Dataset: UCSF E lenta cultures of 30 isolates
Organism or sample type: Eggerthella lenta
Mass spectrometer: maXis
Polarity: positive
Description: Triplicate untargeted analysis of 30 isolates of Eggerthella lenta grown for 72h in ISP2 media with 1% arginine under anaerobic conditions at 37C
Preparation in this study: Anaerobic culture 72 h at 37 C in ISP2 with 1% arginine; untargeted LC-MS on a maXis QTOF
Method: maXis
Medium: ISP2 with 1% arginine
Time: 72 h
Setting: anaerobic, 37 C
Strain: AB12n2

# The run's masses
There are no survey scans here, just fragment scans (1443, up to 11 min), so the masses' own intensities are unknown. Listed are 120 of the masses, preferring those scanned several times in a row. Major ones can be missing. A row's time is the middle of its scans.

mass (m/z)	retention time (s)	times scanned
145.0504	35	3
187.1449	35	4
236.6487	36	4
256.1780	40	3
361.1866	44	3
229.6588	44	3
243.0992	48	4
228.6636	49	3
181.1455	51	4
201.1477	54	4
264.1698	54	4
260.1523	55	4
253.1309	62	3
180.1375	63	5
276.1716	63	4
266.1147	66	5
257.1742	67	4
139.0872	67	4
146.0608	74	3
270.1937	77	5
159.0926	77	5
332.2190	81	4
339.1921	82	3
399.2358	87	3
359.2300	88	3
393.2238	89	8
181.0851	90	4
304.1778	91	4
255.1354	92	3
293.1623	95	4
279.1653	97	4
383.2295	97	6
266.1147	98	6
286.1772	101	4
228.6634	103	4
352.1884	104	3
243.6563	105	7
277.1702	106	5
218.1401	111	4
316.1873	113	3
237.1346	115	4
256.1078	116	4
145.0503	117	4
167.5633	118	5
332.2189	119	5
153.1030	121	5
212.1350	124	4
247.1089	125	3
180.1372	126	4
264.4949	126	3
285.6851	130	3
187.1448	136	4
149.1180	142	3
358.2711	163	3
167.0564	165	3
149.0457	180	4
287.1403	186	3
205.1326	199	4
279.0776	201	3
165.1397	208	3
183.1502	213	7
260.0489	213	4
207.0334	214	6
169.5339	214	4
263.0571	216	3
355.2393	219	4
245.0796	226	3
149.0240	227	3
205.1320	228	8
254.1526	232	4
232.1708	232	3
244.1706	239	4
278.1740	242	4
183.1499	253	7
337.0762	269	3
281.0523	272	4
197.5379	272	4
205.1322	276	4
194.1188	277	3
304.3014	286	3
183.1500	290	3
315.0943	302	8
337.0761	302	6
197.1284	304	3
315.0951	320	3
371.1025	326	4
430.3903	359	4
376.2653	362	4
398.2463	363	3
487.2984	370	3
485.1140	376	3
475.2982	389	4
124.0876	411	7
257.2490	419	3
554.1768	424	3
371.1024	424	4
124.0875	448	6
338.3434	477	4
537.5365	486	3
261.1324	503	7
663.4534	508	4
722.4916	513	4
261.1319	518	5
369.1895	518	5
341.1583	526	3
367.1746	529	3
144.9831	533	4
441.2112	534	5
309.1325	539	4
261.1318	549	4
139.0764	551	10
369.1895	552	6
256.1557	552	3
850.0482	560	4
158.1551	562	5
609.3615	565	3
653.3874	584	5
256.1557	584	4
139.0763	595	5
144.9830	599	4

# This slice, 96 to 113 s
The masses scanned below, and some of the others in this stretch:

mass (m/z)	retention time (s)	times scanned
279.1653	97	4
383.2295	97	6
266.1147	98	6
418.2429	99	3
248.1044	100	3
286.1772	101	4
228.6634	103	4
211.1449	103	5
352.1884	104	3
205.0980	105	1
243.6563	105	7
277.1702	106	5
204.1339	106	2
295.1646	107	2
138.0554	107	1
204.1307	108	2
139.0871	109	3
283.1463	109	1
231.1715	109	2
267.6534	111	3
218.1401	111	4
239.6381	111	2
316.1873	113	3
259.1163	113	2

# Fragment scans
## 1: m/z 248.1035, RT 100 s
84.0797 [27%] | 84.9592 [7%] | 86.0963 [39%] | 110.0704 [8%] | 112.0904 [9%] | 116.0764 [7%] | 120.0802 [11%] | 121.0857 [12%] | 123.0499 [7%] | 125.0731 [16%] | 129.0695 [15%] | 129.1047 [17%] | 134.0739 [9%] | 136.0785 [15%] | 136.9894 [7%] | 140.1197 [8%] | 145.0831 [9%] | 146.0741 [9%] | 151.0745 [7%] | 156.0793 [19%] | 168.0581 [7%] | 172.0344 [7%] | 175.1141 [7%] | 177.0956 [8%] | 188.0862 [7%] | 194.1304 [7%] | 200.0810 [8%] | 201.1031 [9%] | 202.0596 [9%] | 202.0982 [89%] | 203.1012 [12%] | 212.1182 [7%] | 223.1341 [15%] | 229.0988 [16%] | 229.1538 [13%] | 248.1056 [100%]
Neutral losses: CH2O2 to 202.0982. Low-mass fragments fit 129.0695 C10H9+, 121.0857 C5H13O3+, 120.0802 C8H10N+, 86.0963 C5H12N+. Formula: undetermined. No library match.

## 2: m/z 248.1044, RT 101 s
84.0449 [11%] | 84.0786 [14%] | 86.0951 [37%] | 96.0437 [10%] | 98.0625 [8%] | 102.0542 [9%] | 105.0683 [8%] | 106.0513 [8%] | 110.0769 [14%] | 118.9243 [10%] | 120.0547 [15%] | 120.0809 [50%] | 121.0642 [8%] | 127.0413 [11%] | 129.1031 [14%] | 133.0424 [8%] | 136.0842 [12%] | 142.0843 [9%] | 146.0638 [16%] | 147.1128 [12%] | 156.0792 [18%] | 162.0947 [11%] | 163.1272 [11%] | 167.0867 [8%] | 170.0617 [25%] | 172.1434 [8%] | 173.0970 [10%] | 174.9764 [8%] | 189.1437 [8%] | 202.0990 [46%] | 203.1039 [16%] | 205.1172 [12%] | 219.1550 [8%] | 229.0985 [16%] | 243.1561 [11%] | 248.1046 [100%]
Neutral losses: CH2O2 to 202.0990. Low-mass fragments fit 147.1128 C6H15N2O2+, 120.0809 C8H10N+, 102.0542 C4H8NO2+, 84.0449 C4H6NO+. Formula: undetermined. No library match.

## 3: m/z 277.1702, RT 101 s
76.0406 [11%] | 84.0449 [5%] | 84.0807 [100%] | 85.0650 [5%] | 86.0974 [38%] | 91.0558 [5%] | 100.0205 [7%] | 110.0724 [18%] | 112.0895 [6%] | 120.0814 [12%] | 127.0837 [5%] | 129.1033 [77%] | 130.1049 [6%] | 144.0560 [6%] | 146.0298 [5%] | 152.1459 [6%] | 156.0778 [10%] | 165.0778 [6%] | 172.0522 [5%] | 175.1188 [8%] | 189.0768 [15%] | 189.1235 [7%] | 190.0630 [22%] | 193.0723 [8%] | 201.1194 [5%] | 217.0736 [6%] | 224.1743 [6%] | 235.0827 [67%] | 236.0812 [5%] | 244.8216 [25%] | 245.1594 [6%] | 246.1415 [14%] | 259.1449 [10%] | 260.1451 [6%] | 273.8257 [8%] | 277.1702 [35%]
Low-mass fragments fit 129.1033 C6H13N2O+, 120.0814 C8H10N+, 86.0974 C5H12N+, 84.0807 C5H10N+. Formula: undetermined. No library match.

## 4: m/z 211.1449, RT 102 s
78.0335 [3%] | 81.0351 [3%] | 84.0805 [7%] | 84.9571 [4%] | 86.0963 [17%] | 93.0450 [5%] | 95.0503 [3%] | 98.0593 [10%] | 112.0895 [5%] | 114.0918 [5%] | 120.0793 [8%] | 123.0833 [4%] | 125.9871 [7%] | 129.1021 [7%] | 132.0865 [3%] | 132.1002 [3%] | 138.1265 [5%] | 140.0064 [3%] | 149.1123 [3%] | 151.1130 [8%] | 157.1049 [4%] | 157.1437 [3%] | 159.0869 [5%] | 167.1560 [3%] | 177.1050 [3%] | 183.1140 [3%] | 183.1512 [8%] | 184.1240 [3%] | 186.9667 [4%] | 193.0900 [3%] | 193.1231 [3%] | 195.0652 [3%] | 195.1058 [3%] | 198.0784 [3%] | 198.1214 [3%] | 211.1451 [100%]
Best ion formula, uncertain: C11H19N2O2+.

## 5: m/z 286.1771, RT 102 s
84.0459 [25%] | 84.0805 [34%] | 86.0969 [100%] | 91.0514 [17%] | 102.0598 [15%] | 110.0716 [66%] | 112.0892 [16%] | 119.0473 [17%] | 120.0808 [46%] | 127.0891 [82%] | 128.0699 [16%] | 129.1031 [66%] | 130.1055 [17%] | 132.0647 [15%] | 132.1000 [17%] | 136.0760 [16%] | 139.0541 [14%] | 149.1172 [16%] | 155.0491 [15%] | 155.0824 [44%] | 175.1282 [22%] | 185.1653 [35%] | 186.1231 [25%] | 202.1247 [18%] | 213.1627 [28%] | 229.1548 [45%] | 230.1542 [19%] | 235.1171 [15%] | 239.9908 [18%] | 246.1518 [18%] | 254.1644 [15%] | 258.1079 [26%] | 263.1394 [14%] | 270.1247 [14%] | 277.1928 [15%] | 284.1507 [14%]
Best ion formula, uncertain: C13H24N3O4+. Estimated probability 0.57.
Fragment ions:
84.0805 C5H10N+
86.0969 C5H12N+
91.0514 C2H7N2O2+
110.0716 C5H8N3+
119.0473 C6H5N3+•
120.0808 C8H10N+
128.0699 C6H10NO2+
129.1031 C6H13N2O+
136.0760 C8H10NO+
139.0541 C11H7+
149.1172 C7H17O3+
155.0491 C11H7O+
155.0824 C7H11N2O2+
185.1653 C10H21N2O+
186.1231 C8H16N3O2+
229.1548 C11H21N2O3+

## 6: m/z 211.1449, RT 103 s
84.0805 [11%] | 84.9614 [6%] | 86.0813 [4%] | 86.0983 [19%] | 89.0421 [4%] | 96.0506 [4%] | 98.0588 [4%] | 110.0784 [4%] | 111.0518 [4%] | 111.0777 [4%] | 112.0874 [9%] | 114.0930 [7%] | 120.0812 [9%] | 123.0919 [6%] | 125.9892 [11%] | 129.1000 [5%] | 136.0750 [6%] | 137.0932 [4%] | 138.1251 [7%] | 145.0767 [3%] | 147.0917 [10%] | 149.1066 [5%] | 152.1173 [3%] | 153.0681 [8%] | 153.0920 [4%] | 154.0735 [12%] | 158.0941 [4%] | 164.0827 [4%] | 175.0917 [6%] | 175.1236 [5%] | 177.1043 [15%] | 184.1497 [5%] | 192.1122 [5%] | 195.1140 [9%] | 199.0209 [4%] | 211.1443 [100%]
Best ion formula, uncertain: C11H19N2O2+.

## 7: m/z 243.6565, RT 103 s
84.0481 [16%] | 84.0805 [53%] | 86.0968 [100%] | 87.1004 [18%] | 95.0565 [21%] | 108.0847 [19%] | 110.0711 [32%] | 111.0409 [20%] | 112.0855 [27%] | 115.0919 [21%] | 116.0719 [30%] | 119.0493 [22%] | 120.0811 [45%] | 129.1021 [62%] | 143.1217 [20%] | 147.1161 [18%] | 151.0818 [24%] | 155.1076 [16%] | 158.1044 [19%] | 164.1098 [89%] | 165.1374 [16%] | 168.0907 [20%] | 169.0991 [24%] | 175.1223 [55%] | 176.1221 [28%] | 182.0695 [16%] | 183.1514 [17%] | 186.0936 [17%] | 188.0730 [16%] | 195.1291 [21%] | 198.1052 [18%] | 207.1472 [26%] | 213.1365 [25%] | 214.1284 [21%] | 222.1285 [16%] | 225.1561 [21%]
Formula: undetermined. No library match.

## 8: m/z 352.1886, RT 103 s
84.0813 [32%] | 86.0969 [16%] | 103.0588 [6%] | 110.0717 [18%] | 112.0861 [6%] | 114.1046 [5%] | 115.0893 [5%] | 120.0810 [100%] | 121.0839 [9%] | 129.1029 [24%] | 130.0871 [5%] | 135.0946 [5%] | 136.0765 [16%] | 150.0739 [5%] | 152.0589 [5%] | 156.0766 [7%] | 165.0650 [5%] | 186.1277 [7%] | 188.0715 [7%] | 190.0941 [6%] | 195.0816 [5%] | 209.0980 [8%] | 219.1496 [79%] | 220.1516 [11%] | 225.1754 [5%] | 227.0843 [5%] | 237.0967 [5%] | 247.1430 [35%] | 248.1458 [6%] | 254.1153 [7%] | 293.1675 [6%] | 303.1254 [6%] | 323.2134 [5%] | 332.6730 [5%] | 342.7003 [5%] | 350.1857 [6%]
C17H26N3O5+; most likely C17H25N3O5 as [M+H]+. No structure assigned. Estimated probability 0.81.
Fragment ions:
84.0813 C5H10N+
86.0969 C5H12N+
110.0717 C5H8N3+
112.0861 C5H10N3+
120.0810 C8H10N+
129.1029 C6H13N2O+
130.0871 C6H12NO2+
136.0765 C8H10NO+
156.0766 C6H10N3O2+
186.1277 C13H16N+
188.0715 C11H10NO2+
195.0816 C14H11O+
219.1496 C13H19N2O+
247.1430 C14H19N2O2+
Chance of each structure for C17H25N3O5 [M+H]+:
Phe-Val-Ser, CC(C)C(NC(=O)C(N)Cc1ccccc1)C(=O)NC(CO)C(=O)O 0.29
Phe-Ser-Val, CC(C)C(NC(=O)C(CO)NC(=O)C(N)Cc1ccccc1)C(=O)O 0.16
Val-Phe-Ser, CC(C)C(N)C(=O)NC(Cc1ccccc1)C(=O)NC(CO)C(=O)O 0.05
other 0.50

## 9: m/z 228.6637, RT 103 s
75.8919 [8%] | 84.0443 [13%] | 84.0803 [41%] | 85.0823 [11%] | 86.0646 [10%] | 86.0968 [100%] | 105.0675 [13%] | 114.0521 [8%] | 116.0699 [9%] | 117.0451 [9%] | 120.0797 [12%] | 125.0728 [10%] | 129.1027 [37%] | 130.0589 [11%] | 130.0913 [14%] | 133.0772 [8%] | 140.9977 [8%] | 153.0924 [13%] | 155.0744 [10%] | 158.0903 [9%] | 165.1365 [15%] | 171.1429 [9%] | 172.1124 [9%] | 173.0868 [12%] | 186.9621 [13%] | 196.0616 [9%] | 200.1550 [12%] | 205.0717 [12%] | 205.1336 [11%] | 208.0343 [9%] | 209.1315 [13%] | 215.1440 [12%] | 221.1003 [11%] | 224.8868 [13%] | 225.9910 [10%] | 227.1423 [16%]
Formula: undetermined. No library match.

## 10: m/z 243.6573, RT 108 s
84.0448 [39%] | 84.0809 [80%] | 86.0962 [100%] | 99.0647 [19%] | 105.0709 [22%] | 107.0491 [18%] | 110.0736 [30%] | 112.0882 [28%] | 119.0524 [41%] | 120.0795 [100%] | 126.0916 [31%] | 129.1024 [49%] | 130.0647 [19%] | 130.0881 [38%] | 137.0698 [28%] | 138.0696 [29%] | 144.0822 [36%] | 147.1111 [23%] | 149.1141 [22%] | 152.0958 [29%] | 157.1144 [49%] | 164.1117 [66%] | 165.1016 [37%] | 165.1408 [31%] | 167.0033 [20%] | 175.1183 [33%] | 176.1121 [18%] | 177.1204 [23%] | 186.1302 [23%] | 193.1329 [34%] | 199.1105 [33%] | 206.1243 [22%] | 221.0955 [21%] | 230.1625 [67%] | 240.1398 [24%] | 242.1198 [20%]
Formula: undetermined. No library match.

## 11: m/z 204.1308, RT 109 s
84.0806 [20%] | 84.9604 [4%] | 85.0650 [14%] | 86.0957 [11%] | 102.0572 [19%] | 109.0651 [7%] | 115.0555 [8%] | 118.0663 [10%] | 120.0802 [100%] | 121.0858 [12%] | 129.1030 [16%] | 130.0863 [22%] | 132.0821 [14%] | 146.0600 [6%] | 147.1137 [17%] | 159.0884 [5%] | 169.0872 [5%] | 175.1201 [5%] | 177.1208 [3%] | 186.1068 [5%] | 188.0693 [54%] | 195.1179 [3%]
Low-mass fragments fit 129.1030 C6H13N2O+. Formula: undetermined. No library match.

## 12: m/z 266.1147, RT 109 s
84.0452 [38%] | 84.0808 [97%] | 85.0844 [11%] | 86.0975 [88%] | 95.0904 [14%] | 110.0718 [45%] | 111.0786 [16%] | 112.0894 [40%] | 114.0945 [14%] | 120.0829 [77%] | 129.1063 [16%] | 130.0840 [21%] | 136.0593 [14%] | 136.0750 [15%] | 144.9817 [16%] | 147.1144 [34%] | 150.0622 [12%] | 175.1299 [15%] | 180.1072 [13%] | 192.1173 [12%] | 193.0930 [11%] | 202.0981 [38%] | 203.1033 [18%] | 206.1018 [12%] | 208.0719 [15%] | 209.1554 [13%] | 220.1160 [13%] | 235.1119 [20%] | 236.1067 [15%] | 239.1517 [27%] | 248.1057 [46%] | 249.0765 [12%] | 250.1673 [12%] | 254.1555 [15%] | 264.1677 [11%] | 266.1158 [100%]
Ion formula C12H16N3O4+; adduct and structure open. This scan alone may not settle the call.

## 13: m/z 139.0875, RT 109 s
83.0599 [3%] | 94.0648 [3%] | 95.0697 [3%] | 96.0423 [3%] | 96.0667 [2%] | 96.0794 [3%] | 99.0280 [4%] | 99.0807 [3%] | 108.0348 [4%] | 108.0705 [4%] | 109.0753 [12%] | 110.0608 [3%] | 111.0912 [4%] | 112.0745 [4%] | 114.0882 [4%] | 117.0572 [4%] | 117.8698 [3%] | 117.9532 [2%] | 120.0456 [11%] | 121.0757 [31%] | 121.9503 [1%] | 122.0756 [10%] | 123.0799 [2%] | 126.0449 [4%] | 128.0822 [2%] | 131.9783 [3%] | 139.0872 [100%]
Ion formula C7H11N2O+; adduct and structure open. This scan alone may not settle the call.

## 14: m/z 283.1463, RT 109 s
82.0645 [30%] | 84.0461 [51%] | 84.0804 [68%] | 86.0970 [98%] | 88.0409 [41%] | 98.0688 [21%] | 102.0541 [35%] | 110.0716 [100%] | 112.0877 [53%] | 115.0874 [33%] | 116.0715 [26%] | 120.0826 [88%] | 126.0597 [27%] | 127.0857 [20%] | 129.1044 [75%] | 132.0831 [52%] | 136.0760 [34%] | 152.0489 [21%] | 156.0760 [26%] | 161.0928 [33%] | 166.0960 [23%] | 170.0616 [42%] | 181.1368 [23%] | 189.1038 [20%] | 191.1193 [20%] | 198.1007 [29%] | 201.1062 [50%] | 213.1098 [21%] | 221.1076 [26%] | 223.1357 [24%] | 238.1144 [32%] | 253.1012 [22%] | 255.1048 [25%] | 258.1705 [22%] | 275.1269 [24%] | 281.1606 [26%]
Low-mass fragments fit 116.0715 C5H10NO2+, 115.0874 C5H11N2O+, 86.0970 C5H12N+, 84.0804 C5H10N+, 82.0645 C5H8N+. Formula: undetermined. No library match.

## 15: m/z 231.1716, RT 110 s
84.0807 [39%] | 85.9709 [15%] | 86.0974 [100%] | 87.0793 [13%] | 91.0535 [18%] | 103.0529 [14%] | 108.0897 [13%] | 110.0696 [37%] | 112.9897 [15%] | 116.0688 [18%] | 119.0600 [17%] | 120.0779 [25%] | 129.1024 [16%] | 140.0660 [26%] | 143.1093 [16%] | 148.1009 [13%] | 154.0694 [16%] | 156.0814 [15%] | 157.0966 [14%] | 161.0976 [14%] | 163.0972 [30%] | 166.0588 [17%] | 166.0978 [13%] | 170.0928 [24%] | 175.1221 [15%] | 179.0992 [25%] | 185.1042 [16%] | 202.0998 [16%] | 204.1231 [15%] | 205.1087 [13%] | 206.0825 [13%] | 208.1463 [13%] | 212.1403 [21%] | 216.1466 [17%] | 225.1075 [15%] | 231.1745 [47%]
Ion formula C11H23N2O3+; adduct and structure open. This scan alone may not settle the call.

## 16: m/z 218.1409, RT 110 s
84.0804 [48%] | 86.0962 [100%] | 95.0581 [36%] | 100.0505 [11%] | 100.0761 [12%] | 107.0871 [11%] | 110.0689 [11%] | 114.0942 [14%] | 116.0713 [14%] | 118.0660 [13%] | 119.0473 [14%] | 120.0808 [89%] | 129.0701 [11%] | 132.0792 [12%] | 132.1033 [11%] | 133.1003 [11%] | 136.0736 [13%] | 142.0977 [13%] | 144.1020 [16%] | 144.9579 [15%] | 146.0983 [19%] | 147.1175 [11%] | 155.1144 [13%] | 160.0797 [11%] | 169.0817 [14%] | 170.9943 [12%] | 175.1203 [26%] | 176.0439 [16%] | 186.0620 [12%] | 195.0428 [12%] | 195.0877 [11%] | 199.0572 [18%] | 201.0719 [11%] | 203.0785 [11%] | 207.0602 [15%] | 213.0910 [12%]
Low-mass fragments fit 147.1175 C11H15+, 116.0713 C5H10NO2+, 100.0761 C5H10NO+, 86.0962 C5H12N+, 84.0804 C5H10N+. Formula: undetermined. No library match.

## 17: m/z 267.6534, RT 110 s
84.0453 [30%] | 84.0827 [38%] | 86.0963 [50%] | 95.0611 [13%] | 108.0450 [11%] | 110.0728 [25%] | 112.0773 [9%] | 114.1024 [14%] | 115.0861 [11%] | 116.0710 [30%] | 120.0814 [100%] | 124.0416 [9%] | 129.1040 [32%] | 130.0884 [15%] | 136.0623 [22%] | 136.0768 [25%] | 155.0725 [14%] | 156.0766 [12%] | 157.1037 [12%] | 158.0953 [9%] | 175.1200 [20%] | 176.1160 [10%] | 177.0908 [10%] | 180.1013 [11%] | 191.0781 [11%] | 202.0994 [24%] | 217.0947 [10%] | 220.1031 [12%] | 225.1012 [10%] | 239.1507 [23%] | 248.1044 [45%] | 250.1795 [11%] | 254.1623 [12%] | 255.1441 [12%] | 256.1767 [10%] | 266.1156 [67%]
Formula: undetermined. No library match.

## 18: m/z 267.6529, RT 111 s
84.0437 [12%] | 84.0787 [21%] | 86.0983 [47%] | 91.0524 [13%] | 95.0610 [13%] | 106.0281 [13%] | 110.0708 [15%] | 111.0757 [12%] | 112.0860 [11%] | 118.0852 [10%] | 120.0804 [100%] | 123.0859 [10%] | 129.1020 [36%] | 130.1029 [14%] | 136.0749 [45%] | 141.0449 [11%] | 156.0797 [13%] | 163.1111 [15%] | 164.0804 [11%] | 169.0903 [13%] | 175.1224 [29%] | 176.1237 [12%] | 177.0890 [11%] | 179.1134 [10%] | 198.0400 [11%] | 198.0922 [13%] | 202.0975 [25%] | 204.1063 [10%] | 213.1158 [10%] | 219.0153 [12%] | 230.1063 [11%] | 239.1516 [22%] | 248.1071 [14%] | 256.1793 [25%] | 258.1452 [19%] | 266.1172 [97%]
Formula: undetermined. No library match.

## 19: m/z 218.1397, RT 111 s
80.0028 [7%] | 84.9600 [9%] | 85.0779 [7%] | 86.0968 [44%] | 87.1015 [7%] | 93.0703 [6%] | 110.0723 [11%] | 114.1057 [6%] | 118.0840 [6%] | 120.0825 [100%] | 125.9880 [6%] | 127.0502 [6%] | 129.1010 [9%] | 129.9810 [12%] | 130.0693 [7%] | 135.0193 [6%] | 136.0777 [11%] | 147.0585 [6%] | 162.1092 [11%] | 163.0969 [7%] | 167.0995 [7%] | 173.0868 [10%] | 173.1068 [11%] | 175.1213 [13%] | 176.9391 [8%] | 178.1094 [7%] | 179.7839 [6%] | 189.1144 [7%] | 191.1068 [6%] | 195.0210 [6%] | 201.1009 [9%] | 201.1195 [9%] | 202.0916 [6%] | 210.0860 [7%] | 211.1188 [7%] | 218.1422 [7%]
Ion formula C10H20NO4+; adduct and structure open. This scan alone may not settle the call. Much of the strong signal is not assigned to this ion.

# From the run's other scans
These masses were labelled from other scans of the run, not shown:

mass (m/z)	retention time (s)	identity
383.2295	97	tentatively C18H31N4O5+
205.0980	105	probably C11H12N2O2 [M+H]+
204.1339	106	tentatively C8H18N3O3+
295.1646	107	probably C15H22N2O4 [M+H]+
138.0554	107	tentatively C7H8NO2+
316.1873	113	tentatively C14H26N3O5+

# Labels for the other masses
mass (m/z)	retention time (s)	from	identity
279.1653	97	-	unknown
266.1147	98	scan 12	probably C12H16N3O4+
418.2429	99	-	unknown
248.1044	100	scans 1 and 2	unknown
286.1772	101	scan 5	tentatively C13H24N3O4+
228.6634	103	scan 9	unknown
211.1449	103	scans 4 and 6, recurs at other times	tentatively C11H19N2O2+ (perhaps background, or a peak's tail)
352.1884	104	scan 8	probably C17H25N3O5 [M+H]+
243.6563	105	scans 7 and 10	unknown
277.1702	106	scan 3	unknown
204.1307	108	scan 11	unknown
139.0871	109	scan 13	probably C7H11N2O+
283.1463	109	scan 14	unknown
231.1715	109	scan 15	probably C11H23N2O3+
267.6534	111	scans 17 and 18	unknown
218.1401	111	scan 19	probably C10H20NO4+ (the spectrum may be mixed)
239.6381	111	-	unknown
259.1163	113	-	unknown